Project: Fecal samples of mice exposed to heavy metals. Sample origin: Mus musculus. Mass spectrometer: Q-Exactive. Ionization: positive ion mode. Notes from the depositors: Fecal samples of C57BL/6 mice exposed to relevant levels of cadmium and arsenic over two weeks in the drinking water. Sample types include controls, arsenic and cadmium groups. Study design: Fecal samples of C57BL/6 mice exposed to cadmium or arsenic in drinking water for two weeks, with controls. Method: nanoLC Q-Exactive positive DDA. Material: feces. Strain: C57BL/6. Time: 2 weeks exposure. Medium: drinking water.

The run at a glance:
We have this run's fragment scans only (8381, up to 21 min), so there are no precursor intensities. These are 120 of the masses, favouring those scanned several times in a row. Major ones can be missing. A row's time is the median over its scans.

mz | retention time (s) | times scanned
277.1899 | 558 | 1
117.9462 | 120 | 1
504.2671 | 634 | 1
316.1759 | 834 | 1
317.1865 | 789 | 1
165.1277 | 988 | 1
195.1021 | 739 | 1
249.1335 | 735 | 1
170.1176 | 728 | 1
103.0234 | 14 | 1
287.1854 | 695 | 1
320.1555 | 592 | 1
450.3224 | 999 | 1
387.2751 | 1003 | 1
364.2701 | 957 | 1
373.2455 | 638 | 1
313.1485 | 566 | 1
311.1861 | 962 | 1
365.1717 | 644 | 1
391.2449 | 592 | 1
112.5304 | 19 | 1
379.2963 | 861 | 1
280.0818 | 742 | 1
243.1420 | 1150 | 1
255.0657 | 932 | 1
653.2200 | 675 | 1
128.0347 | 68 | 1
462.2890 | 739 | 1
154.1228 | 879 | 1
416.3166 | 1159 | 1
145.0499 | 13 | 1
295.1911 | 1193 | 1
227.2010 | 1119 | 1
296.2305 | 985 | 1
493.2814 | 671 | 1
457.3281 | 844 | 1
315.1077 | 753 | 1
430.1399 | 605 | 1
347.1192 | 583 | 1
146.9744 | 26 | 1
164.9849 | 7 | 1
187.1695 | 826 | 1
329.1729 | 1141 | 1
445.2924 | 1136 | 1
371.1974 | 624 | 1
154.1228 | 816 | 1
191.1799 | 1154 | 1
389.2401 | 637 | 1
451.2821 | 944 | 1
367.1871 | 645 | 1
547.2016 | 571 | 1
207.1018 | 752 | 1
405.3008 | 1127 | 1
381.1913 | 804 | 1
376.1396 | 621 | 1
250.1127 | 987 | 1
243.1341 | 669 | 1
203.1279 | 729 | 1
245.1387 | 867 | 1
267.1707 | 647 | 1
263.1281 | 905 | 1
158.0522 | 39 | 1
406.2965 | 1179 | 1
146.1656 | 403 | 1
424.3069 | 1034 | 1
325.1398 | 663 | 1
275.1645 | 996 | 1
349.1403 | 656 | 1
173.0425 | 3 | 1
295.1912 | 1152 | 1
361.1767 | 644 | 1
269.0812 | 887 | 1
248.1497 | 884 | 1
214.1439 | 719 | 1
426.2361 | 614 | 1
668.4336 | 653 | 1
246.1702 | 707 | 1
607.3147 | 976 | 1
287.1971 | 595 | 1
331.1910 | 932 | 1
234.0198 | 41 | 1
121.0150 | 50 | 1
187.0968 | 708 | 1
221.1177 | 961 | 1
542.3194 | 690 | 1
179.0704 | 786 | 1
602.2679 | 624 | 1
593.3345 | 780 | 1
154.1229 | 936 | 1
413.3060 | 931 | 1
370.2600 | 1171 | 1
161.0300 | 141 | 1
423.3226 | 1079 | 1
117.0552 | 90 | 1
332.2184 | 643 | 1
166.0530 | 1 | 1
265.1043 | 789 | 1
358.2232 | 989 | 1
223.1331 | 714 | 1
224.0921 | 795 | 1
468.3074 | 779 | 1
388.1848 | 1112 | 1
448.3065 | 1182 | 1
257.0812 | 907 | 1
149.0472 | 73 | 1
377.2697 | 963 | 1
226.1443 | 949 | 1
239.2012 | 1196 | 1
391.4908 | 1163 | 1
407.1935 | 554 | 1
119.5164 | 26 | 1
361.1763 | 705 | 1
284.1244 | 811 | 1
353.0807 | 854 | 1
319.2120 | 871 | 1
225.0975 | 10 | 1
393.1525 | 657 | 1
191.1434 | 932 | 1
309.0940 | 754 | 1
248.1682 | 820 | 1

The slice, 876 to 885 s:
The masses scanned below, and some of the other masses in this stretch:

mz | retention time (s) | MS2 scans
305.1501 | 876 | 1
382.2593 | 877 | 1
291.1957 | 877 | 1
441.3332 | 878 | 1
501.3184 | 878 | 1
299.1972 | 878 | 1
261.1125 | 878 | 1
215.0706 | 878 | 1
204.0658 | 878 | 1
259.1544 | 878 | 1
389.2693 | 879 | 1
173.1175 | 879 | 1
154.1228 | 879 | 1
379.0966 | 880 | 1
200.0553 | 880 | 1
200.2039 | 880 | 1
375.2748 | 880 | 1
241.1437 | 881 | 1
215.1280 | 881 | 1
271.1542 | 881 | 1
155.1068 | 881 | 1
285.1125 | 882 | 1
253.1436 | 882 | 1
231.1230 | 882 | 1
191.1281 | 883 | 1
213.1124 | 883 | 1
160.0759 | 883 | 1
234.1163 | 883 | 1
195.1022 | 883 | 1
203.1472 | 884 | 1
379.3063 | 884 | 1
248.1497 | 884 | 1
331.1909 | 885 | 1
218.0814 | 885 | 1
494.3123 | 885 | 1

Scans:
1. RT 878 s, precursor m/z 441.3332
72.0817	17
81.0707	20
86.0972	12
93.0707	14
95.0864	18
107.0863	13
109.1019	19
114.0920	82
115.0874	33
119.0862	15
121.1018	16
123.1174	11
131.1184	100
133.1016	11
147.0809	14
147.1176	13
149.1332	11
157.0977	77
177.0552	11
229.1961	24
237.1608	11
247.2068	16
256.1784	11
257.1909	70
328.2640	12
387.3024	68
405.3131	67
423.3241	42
Ion C24H45N2O5+, likely [M+H]+ of C24H44N2O5; structure open.
Annotated peaks:
- 72.0817 C4H10N+
- 81.0707 C6H9+
- 86.0972 C5H12N+
- 93.0707 C7H9+
- 95.0864 C7H11+
- 107.0863 C8H11+
- 109.1019 C8H13+
- 114.0920 C6H12NO+
- 115.0874 C5H11N2O+
- 119.0862 C9H11+
- 121.1018 C9H13+
- 123.1174 C9H15+
- 131.1184 C6H15N2O+
- 133.1016 C10H13+
- 147.0809 C10H11O+
- 147.1176 C11H15+
- 149.1332 C11H17+
- 157.0977 C7H13N2O2+
- 177.0552 C10H9O3+
- 229.1961 C17H25+
- 237.1608 C13H21N2O2+
- 247.2068 C17H27O+
- 328.2640 C22H34NO+
- 387.3024 C24H39N2O2+ (3 H2O lost)
- 405.3131 C24H41N2O3+ (2 H2O lost)
- 423.3241 C24H43N2O4+ (H2O lost)

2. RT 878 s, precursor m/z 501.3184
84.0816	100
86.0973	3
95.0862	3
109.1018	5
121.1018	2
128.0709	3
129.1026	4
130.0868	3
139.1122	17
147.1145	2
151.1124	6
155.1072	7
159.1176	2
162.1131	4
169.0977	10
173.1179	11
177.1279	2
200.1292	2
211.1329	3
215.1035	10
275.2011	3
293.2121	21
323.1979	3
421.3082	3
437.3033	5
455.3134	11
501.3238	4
Best formula C25H44N2O8 as [M+H]+; not identified further.
Annotated peaks:
- 84.0816 C5H10N+
- 109.1018 C8H13+
- 139.1122 C9H15O+
- 151.1124 C10H15O+
- 155.1072 C9H15O2+
- 162.1131 C7H16NO3+
- 169.0977 C8H13N2O2+
- 173.1179 C9H17O3+
- 215.1035 C9H15N2O4+
- 293.2121 C18H29O3+
- 437.3033 C24H41N2O5+ (CH2O2 + H2O lost)
- 455.3134 C24H43N2O6+ (CH2O2 lost)
- 501.3238 precursor

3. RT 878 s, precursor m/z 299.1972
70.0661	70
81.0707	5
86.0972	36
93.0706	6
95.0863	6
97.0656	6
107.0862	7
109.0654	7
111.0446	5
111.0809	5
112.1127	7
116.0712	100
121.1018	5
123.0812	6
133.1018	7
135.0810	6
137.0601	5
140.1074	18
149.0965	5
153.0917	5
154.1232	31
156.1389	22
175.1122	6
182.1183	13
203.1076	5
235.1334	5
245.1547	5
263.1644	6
Ion C15H27N2O4+, likely [M+H]+ of C15H26N2O4; structure open. Likely class: Carboxylic acids and derivatives.
Annotated peaks:
- 70.0661 C4H8N+
- 81.0707 C6H9+
- 86.0972 C5H12N+
- 93.0706 C7H9+
- 95.0863 C7H11+
- 97.0656 C6H9O+
- 107.0862 C8H11+
- 109.0654 C7H9O+
- 111.0446 C6H7O2+
- 111.0809 C7H11O+
- 112.1127 C7H14N+
- 116.0712 C5H10NO2+
- 121.1018 C9H13+
- 123.0812 C8H11O+
- 133.1018 C10H13+
- 135.0810 C9H11O+
- 137.0601 C8H9O2+
- 140.1074 C8H14NO+
- 149.0965 C10H13O+
- 153.0917 C9H13O2+
- 154.1232 C9H16NO+
- 156.1389 C9H18NO+
- 175.1122 C12H15O+
- 182.1183 C10H16NO2+
- 203.1076 C13H15O2+
- 235.1334 C14H19O3+

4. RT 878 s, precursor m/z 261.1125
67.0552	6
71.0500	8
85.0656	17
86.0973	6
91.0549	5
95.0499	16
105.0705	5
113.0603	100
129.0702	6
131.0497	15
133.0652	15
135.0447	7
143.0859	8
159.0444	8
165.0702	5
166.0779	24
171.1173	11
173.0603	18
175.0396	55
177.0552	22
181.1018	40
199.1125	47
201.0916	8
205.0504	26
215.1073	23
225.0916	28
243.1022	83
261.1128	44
Ion formula C15H17O4+; adduct and structure open.
Annotated peaks:
- 67.0552 C5H7+
- 71.0500 C4H7O+
- 85.0656 C5H9O+
- 91.0549 C7H7+
- 95.0499 C6H7O+
- 105.0705 C8H9+
- 113.0603 C6H9O2+
- 129.0702 C10H9+
- 131.0497 C9H7O+
- 133.0652 C9H9O+
- 135.0447 C8H7O2+
- 143.0859 C11H11+
- 159.0444 C10H7O2+
- 165.0702 C13H9+
- 166.0779 C13H10+•
- 171.1173 C13H15+ (C2H2O4 lost)
- 173.0603 C11H9O2+ (C4H8O2 lost)
- 175.0396 C10H7O3+ (C5H10O lost)
- 177.0552 C10H9O3+ (C5H8O lost)
- 181.1018 C14H13+ (CH4O4 lost)
- 199.1125 C14H15O+ (CH2O3 lost)
- 201.0916 C13H13O2+ (C2H4O2 lost)
- 205.0504 C11H9O4+ (C4H8 lost)
- 215.1073 C14H15O2+ (CH2O2 lost)
- 225.0916 C15H13O2+ (2 H2O lost)
- 243.1022 C15H15O3+ (H2O lost)
- 261.1128 precursor

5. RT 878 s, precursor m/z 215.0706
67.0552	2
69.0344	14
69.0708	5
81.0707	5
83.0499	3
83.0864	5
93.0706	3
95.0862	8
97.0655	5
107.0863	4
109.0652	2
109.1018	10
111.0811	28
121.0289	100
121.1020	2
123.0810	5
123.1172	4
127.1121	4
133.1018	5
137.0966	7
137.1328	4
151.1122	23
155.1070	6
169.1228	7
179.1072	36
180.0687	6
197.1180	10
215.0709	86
Ion C13H11O3+, likely [M+H]+ of C13H10O3; structure open.
Candidates for C13H10O3 [M+H]+, with the chance of each:
- 0.28 4,4'-Dihydroxybenzophenone, O=C(c1ccc(O)cc1)c1ccc(O)cc1
- 0.04 2,4'-Dihydroxybenzophenone, O=C(c1ccc(O)cc1)c1ccccc1O
- 0.68 something else
Annotated peaks:
- 69.0344 C4H5O+
- 121.0289 C7H5O2+ (C6H6O lost)
- 215.0709 precursor

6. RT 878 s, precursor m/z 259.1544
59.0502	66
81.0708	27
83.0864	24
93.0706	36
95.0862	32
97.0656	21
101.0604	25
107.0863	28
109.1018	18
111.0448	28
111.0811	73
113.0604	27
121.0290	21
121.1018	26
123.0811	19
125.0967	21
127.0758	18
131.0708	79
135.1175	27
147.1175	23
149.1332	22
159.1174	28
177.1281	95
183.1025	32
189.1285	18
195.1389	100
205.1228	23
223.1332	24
Ion C13H23O5+, likely [M+H]+ of C13H22O5; structure open.
Annotated peaks:
- 59.0502 C3H7O+
- 81.0708 C6H9+
- 83.0864 C6H11+
- 93.0706 C7H9+
- 95.0862 C7H11+
- 97.0656 C6H9O+
- 101.0604 C5H9O2+
- 107.0863 C8H11+
- 109.1018 C8H13+
- 111.0448 C6H7O2+
- 111.0811 C7H11O+
- 113.0604 C6H9O2+
- 121.0290 C7H5O2+
- 121.1018 C9H13+
- 123.0811 C8H11O+
- 125.0967 C8H13O+
- 127.0758 C7H11O2+
- 131.0708 C6H11O3+
- 135.1175 C10H15+
- 147.1175 C11H15+
- 149.1332 C11H17+
- 159.1174 C12H15+
- 177.1281 C12H17O+
- 183.1025 C10H15O3+ (C3H8O2 lost)
- 195.1389 C12H19O2+ (CH2O2 + H2O lost)
- 205.1228 C13H17O2+ (3 H2O lost)
- 223.1332 C13H19O3+ (2 H2O lost)

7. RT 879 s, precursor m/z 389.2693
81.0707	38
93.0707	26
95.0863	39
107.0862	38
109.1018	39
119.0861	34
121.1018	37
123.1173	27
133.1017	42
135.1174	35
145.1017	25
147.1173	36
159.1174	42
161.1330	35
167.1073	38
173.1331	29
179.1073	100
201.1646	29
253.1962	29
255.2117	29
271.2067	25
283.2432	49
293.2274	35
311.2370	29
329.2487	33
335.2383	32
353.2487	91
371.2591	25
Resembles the [M+H-H2O]+ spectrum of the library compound (CC(C(O)CC(=O)O)C1CCC2C3C(O)CC4CC(O)CCC4(C)C3CCC12C, m/z 391.2843); the precursor differs by -H2. Ion formula C24H37O4+. The scaffold is a hypothesis.
Annotated peaks:
- 93.0707 C7H9+
- 95.0863 C7H11+
- 107.0862 C8H11+
- 109.1018 C8H13+
- 119.0861 C9H11+
- 121.1018 C9H13+
- 123.1173 C9H15+
- 133.1017 C10H13+
- 135.1174 C10H15+
- 145.1017 C11H13+
- 147.1173 C11H15+
- 159.1174 C12H15+
- 161.1330 C12H17+
- 167.1073 C10H15O2+
- 173.1331 C13H17+
- 179.1073 C11H15O2+
- 201.1646 C15H21+
- 253.1962 C19H25+
- 255.2117 C19H27+
- 271.2067 C19H27O+
- 283.2432 C21H31+
- 293.2274 C22H29+
- 335.2383 C24H31O+ (3 H2O lost)
- 353.2487 C24H33O2+ (2 H2O lost)
- 371.2591 C24H35O3+ (H2O lost)

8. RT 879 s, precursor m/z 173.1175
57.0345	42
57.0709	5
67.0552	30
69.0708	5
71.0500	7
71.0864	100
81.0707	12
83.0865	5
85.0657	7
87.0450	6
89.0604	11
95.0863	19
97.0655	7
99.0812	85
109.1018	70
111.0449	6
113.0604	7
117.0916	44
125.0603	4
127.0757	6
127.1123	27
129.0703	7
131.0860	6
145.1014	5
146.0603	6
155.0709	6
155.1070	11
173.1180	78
Ion formula C9H17O3+; adduct and structure open.
Annotated peaks:
- 57.0345 C3H5O+
- 57.0709 C4H9+
- 67.0552 C5H7+
- 69.0708 C5H9+
- 71.0500 C4H7O+
- 71.0864 C5H11+
- 81.0707 C6H9+ (C3H8O3 lost)
- 83.0865 C6H11+ (C3H6O3 lost)
- 85.0657 C5H9O+ (C4H8O2 lost)
- 87.0450 C4H7O2+ (C5H10O lost)
- 89.0604 C4H9O2+ (C5H8O lost)
- 95.0863 C7H11+ (C2H6O3 lost)
- 97.0655 C6H9O+ (C3H8O2 lost)
- 99.0812 C6H11O+ (C3H6O2 lost)
- 109.1018 C8H13+ (CH2O2 + H2O lost)
- 111.0449 C6H7O2+
- 113.0604 C6H9O2+ (C3H8O lost)
- 117.0916 C6H13O2+ (C3H4O lost)
- 125.0603 C7H9O2+
- 127.0757 C7H11O2+ (C2H6O lost)
- 127.1123 C8H15O+ (CH2O2 lost)
- 155.1070 C9H15O2+ (H2O lost)
- 173.1180 precursor

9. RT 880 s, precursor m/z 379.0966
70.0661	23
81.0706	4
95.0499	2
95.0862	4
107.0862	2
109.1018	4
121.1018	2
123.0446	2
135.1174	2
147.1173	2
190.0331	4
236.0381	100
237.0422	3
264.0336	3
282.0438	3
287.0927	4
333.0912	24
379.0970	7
Ion C17H19N2O6S+, likely [M+H]+ of C17H18N2O6S; structure open. Likely class: Carboxylic acids and derivatives.
Annotated peaks:
- 70.0661 C4H8N+
- 95.0862 C7H11+
- 109.1018 C8H13+
- 236.0381 C11H10NO3S+
- 333.0912 C16H17N2O4S+ (CH2O2 lost)
- 379.0970 precursor

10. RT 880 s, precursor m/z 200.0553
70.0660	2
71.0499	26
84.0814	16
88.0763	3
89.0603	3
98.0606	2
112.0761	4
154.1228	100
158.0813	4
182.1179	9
Small ions: 71.0499 C4H7O+.

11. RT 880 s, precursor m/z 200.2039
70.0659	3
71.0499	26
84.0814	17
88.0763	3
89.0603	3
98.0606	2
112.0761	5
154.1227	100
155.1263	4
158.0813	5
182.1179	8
Not annotated.

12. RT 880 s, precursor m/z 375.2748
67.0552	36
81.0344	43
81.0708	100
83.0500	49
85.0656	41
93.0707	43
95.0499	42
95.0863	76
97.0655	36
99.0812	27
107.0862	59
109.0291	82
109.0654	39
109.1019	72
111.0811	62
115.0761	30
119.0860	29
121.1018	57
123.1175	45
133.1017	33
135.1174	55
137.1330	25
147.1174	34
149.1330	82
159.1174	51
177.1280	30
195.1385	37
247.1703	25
Ion C20H39O6+, likely [M+H]+ of C20H38O6; structure open.
Annotated peaks:
- 67.0552 C5H7+
- 81.0344 C5H5O+
- 81.0708 C6H9+
- 83.0500 C5H7O+
- 85.0656 C5H9O+
- 93.0707 C7H9+
- 95.0499 C6H7O+
- 95.0863 C7H11+
- 97.0655 C6H9O+
- 99.0812 C6H11O+
- 107.0862 C8H11+
- 109.0291 C6H5O2+
- 109.0654 C7H9O+
- 109.1019 C8H13+
- 111.0811 C7H11O+
- 115.0761 C6H11O2+
- 119.0860 C9H11+
- 121.1018 C9H13+
- 123.1175 C9H15+
- 133.1017 C10H13+
- 135.1174 C10H15+
- 137.1330 C10H17+
- 147.1174 C11H15+
- 149.1330 C11H17+
- 159.1174 C12H15+
- 177.1280 C12H17O+
- 195.1385 C12H19O2+

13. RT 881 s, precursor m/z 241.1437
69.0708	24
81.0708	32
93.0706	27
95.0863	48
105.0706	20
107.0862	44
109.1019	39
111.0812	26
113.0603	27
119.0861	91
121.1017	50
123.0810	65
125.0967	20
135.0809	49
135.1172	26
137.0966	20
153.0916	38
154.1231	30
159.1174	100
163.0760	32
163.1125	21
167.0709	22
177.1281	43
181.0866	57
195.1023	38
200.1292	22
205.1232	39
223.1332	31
Ion C13H21O4+, likely [M+H]+ of C13H20O4; structure open.
Annotated peaks:
- 69.0708 C5H9+
- 81.0708 C6H9+
- 93.0706 C7H9+
- 95.0863 C7H11+
- 105.0706 C8H9+
- 107.0862 C8H11+
- 109.1019 C8H13+
- 111.0812 C7H11O+
- 113.0603 C6H9O2+
- 119.0861 C9H11+
- 121.1017 C9H13+
- 123.0810 C8H11O+
- 125.0967 C8H13O+
- 135.0809 C9H11O+
- 135.1172 C10H15+
- 137.0966 C9H13O+
- 153.0916 C9H13O2+ (C4H8O2 lost)
- 159.1174 C12H15+
- 163.0760 C10H11O2+
- 163.1125 C11H15O+ (C2H6O3 lost)
- 167.0709 C9H11O3+ (C4H10O lost)
- 177.1281 C12H17O+ (CH2O2 + H2O lost)
- 181.0866 C10H13O3+ (C3H8O lost)
- 195.1023 C11H15O3+ (C2H6O lost)
- 205.1232 C13H17O2+ (2 H2O lost)
- 223.1332 C13H19O3+ (H2O lost)

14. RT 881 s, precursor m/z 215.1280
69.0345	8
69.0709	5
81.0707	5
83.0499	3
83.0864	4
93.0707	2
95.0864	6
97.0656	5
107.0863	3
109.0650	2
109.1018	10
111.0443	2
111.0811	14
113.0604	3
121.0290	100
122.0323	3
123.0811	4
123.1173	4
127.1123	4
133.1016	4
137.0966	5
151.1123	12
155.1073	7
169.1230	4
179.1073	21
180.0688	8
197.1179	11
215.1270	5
Ion C11H19O4+, likely [M+H]+ of C11H18O4; structure open.

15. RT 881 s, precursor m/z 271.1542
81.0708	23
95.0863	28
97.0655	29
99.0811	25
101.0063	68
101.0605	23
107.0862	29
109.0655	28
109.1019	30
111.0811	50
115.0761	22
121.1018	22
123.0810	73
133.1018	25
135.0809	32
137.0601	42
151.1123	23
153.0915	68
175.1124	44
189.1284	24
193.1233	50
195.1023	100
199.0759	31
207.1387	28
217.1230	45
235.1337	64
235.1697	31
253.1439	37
Ion C14H23O5+, likely [M+H]+ of C14H22O5; structure open.
Annotated peaks:
- 81.0708 C6H9+
- 95.0863 C7H11+
- 97.0655 C6H9O+
- 99.0811 C6H11O+
- 101.0605 C5H9O2+
- 107.0862 C8H11+
- 109.0655 C7H9O+
- 109.1019 C8H13+
- 111.0811 C7H11O+
- 115.0761 C6H11O2+
- 121.1018 C9H13+
- 123.0810 C8H11O+
- 133.1018 C10H13+
- 135.0809 C9H11O+
- 137.0601 C8H9O2+
- 151.1123 C10H15O+
- 153.0915 C9H13O2+
- 175.1124 C12H15O+
- 189.1284 C13H17O+
- 193.1233 C12H17O2+ (C2H6O3 lost)
- 195.1023 C11H15O3+ (C3H8O2 lost)
- 207.1387 C13H19O2+ (CH2O2 + H2O lost)
- 217.1230 C14H17O2+ (3 H2O lost)
- 235.1337 C14H19O3+ (2 H2O lost)
- 253.1439 C14H21O4+ (H2O lost)

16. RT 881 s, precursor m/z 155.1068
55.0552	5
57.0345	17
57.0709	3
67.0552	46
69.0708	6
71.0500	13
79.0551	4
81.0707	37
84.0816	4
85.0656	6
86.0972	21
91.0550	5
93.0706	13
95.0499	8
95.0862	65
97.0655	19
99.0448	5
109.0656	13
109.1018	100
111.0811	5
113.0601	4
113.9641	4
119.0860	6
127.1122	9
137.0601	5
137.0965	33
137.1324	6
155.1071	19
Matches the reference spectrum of FA 9:2: C9H14O2, ion [M+H]+. (fatty acid).
Annotated peaks:
- 55.0552 C4H7+
- 57.0345 C3H5O+ (C6H10O lost)
- 57.0709 C4H9+ (C5H6O2 lost)
- 67.0552 C5H7+ (C4H8O2 lost)
- 69.0708 C5H9+ (C4H6O2 lost)
- 71.0500 C4H7O+ (C5H8O lost)
- 79.0551 C6H7+ (C3H8O2 lost)
- 81.0707 C6H9+ (C3H6O2 lost)
- 85.0656 C5H9O+ (C4H6O lost)
- 91.0550 C7H7+
- 93.0706 C7H9+ (C2H6O2 lost)
- 95.0499 C6H7O+ (C3H8O lost)
- 95.0862 C7H11+ (C2H4O2 lost)
- 97.0655 C6H9O+ (C3H6O lost)
- 99.0448 C5H7O2+ (C4H8 lost)
- 109.0656 C7H9O+ (C2H6O lost)
- 109.1018 C8H13+ (CH2O2 lost)
- 111.0811 C7H11O+ (C2H4O lost)
- 113.0601 C6H9O2+ (C3H6 lost)
- 119.0860 C9H11+ (2 H2O lost)
- 137.0965 C9H13O+ (H2O lost)
- 155.1071 precursor

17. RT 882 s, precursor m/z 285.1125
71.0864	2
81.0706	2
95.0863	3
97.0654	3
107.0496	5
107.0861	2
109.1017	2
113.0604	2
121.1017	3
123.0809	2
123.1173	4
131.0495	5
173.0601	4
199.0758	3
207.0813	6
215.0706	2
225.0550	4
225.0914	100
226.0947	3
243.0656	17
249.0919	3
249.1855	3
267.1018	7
Ion formula C17H17O4+; adduct and structure open.
Annotated peaks:
- 107.0496 C7H7O+
- 131.0495 C9H7O+
- 207.0813 C15H11O+ (C2H6O3 lost)
- 225.0550 C14H9O3+ (C3H8O lost)
- 225.0914 C15H13O2+ (C2H4O2 lost)
- 243.0656 C14H11O4+ (C3H6 lost)

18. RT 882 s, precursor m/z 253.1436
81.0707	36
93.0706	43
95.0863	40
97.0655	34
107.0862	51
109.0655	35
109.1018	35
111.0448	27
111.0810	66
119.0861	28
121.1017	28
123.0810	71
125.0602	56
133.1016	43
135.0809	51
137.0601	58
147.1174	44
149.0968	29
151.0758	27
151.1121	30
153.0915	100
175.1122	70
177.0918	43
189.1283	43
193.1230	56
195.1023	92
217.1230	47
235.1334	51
Ion formula C14H21O4+; adduct and structure open.
Annotated peaks:
- 81.0707 C6H9+
- 93.0706 C7H9+
- 95.0863 C7H11+
- 97.0655 C6H9O+
- 107.0862 C8H11+
- 109.0655 C7H9O+
- 109.1018 C8H13+
- 111.0448 C6H7O2+
- 111.0810 C7H11O+
- 119.0861 C9H11+
- 121.1017 C9H13+
- 123.0810 C8H11O+
- 125.0602 C7H9O2+
- 133.1016 C10H13+
- 135.0809 C9H11O+
- 137.0601 C8H9O2+
- 147.1174 C11H15+
- 149.0968 C10H13O+
- 151.0758 C9H11O2+
- 151.1121 C10H15O+
- 153.0915 C9H13O2+
- 175.1122 C12H15O+ (C2H6O3 lost)
- 177.0918 C11H13O2+ (C3H8O2 lost)
- 189.1283 C13H17O+ (CH2O2 + H2O lost)
- 193.1230 C12H17O2+ (C2H4O2 lost)
- 195.1023 C11H15O3+ (C3H6O lost)
- 217.1230 C14H17O2+ (2 H2O lost)
- 235.1334 C14H19O3+ (H2O lost)

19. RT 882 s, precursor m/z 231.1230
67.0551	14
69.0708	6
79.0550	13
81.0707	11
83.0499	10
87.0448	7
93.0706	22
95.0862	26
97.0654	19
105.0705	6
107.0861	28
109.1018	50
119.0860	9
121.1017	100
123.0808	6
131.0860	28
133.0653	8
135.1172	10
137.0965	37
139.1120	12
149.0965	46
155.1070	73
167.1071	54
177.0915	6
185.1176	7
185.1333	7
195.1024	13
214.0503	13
Ion C11H19O5+, likely [M+H]+ of C11H18O5; structure open.
Annotated peaks:
- 67.0551 C5H7+
- 69.0708 C5H9+
- 79.0550 C6H7+
- 81.0707 C6H9+
- 83.0499 C5H7O+
- 87.0448 C4H7O2+
- 93.0706 C7H9+
- 95.0862 C7H11+
- 97.0654 C6H9O+
- 105.0705 C8H9+
- 107.0861 C8H11+
- 109.1018 C8H13+
- 119.0860 C9H11+
- 121.1017 C9H13+
- 123.0808 C8H11O+
- 131.0860 C10H11+
- 133.0653 C9H9O+
- 135.1172 C10H15+ (CH4O5 lost)
- 137.0965 C9H13O+ (C2H6O4 lost)
- 139.1120 C9H15O+ (C2H4O4 lost)
- 149.0965 C10H13O+
- 155.1070 C9H15O2+ (C2H4O3 lost)
- 167.1071 C10H15O2+ (CH2O2 + H2O lost)
- 177.0915 C11H13O2+ (3 H2O lost)
- 185.1176 C10H17O3+ (CH2O2 lost)
- 195.1024 C11H15O3+ (2 H2O lost)

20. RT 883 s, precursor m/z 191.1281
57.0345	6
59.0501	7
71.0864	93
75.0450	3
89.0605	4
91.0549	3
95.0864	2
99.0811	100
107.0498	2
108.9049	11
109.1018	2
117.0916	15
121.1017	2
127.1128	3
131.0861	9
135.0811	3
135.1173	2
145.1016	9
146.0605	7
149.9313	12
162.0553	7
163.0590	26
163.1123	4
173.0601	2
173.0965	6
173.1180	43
Ion C9H19O4+, likely [M+H]+ of C9H18O4; structure open.
Annotated peaks:
- 57.0345 C3H5O+
- 59.0501 C3H7O+
- 71.0864 C5H11+
- 89.0605 C4H9O2+
- 99.0811 C6H11O+ (C3H8O3 lost)
- 117.0916 C6H13O2+ (C3H6O2 lost)
- 173.1180 C9H17O3+ (H2O lost)

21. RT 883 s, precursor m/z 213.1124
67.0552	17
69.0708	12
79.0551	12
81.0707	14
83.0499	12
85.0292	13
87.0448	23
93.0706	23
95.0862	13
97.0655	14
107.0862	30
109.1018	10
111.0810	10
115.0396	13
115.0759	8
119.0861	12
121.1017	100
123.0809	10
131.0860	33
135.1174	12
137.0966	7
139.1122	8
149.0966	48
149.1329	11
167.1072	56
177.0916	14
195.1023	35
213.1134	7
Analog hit: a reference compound | CC(C(=O)O)=C1CCC2(C)CCC(O)C(C)C2C1=O | [M+H]+ | delta -54.0470 | -C4H6. Formula C11H16O4, [M+H]+. Treat the relationship as a lead only.
Annotated peaks:
- 67.0552 C5H7+
- 69.0708 C5H9+
- 79.0551 C6H7+
- 81.0707 C6H9+
- 83.0499 C5H7O+
- 93.0706 C7H9+
- 95.0862 C7H11+
- 97.0655 C6H9O+
- 107.0862 C8H11+
- 109.1018 C8H13+
- 111.0810 C7H11O+
- 119.0861 C9H11+ (C2H6O4 lost)
- 121.1017 C9H13+ (C2H4O4 lost)
- 123.0809 C8H11O+ (C3H6O3 lost)
- 131.0860 C10H11+
- 135.1174 C10H15+ (CH2O4 lost)
- 137.0966 C9H13O+ (C2H4O3 lost)
- 139.1122 C9H15O+ (C2H2O3 lost)
- 149.0966 C10H13O+ (CH2O2 + H2O lost)
- 167.1072 C10H15O2+ (CH2O2 lost)
- 177.0916 C11H13O2+ (2 H2O lost)
- 195.1023 C11H15O3+ (H2O lost)
- 213.1134 precursor

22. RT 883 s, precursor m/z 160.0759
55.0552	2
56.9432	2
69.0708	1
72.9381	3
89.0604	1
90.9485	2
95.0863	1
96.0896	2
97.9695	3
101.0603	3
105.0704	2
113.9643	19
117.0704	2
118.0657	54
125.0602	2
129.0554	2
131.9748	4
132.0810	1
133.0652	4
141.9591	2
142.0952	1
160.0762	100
Ion C10H10NO+, likely [M+H]+ of C10H9NO; structure open.
Annotated peaks:
- 105.0704 C8H9+ (C2HNO lost)
- 118.0657 C8H8N+ (C2H2O lost)
- 133.0652 C9H9O+ (HCN lost)
- 160.0762 precursor

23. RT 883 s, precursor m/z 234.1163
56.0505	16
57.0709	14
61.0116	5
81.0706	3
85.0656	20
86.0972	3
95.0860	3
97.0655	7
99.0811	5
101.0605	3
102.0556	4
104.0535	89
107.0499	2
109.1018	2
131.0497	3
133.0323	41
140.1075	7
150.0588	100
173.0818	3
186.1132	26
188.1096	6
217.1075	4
Ion C10H20NO3S+, likely [M+H]+ of C10H19NO3S; structure open. Likely class: Carboxylic acids and derivatives.
Annotated peaks:
- 56.0505 C3H6N+
- 57.0709 C4H9+
- 61.0116 C2H5S+
- 85.0656 C5H9O+
- 97.0655 C6H9O+
- 99.0811 C6H11O+
- 102.0556 C4H8NO2+
- 104.0535 C4H10NS+
- 133.0323 C5H9O2S+
- 140.1075 C8H14NO+ (C2H6O2S lost)
- 150.0588 C5H12NO2S+ (C5H8O lost)
- 186.1132 C9H16NO3+ (CH4S lost)

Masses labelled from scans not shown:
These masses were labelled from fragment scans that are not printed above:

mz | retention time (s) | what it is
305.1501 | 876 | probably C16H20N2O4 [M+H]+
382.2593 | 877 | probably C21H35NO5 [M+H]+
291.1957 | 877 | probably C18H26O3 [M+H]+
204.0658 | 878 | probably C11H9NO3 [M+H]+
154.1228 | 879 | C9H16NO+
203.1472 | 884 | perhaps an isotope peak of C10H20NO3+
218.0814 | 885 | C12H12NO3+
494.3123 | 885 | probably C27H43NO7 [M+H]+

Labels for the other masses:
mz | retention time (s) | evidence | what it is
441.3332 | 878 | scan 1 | probably C24H44N2O5 [M+H]+
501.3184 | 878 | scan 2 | probably C25H44N2O8 [M+H]+
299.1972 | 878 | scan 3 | probably C15H26N2O4 [M+H]+
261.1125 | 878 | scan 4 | C15H17O4+
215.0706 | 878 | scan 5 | probably C13H10O3 [M+H]+
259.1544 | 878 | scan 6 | probably C13H22O5 [M+H]+
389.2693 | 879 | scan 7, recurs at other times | C24H37O4+ (perhaps background, or a peak's tail)
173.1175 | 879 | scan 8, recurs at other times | C9H17O3+ (perhaps background, or a peak's tail)
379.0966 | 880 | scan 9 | probably C17H18N2O6S [M+H]+
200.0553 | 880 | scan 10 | no label
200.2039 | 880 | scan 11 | no label
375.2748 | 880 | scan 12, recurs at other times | probably C20H38O6 [M+H]+ (perhaps background, or a peak's tail)
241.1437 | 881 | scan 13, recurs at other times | probably C13H20O4 [M+H]+ (perhaps background, or a peak's tail)
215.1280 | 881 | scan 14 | probably C11H18O4 [M+H]+
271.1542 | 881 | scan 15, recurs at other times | probably C14H22O5 [M+H]+ (perhaps background, or a peak's tail)
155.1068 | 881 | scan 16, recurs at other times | putatively FA 9:2, C9H14O2 [M+H]+ (perhaps background, or a peak's tail)
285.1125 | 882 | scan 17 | C17H17O4+
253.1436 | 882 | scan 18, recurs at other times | C14H21O4+ (perhaps background, or a peak's tail)
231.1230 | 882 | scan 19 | probably C11H18O5 [M+H]+
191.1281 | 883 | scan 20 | probably C9H18O4 [M+H]+
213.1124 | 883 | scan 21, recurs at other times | probably C11H16O4 [M+H]+ (perhaps background, or a peak's tail)
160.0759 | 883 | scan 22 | probably C10H9NO [M+H]+
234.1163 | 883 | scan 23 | probably C10H19NO3S [M+H]+
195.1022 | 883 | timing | probably [M+H-2H2O]+ of the molecule that gives 231.1230 (C11H18O5)
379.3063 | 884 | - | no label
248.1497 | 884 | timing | probably [M+NH4]+ of the molecule that gives 231.1230 (C11H18O5)
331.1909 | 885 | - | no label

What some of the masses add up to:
- At 882 s, 3 masses probably come from one molecule, C11H18O5: 231.1230 [M+H]+, 248.1497 [M+NH4]+ and 195.1022 [M+H-2H2O]+.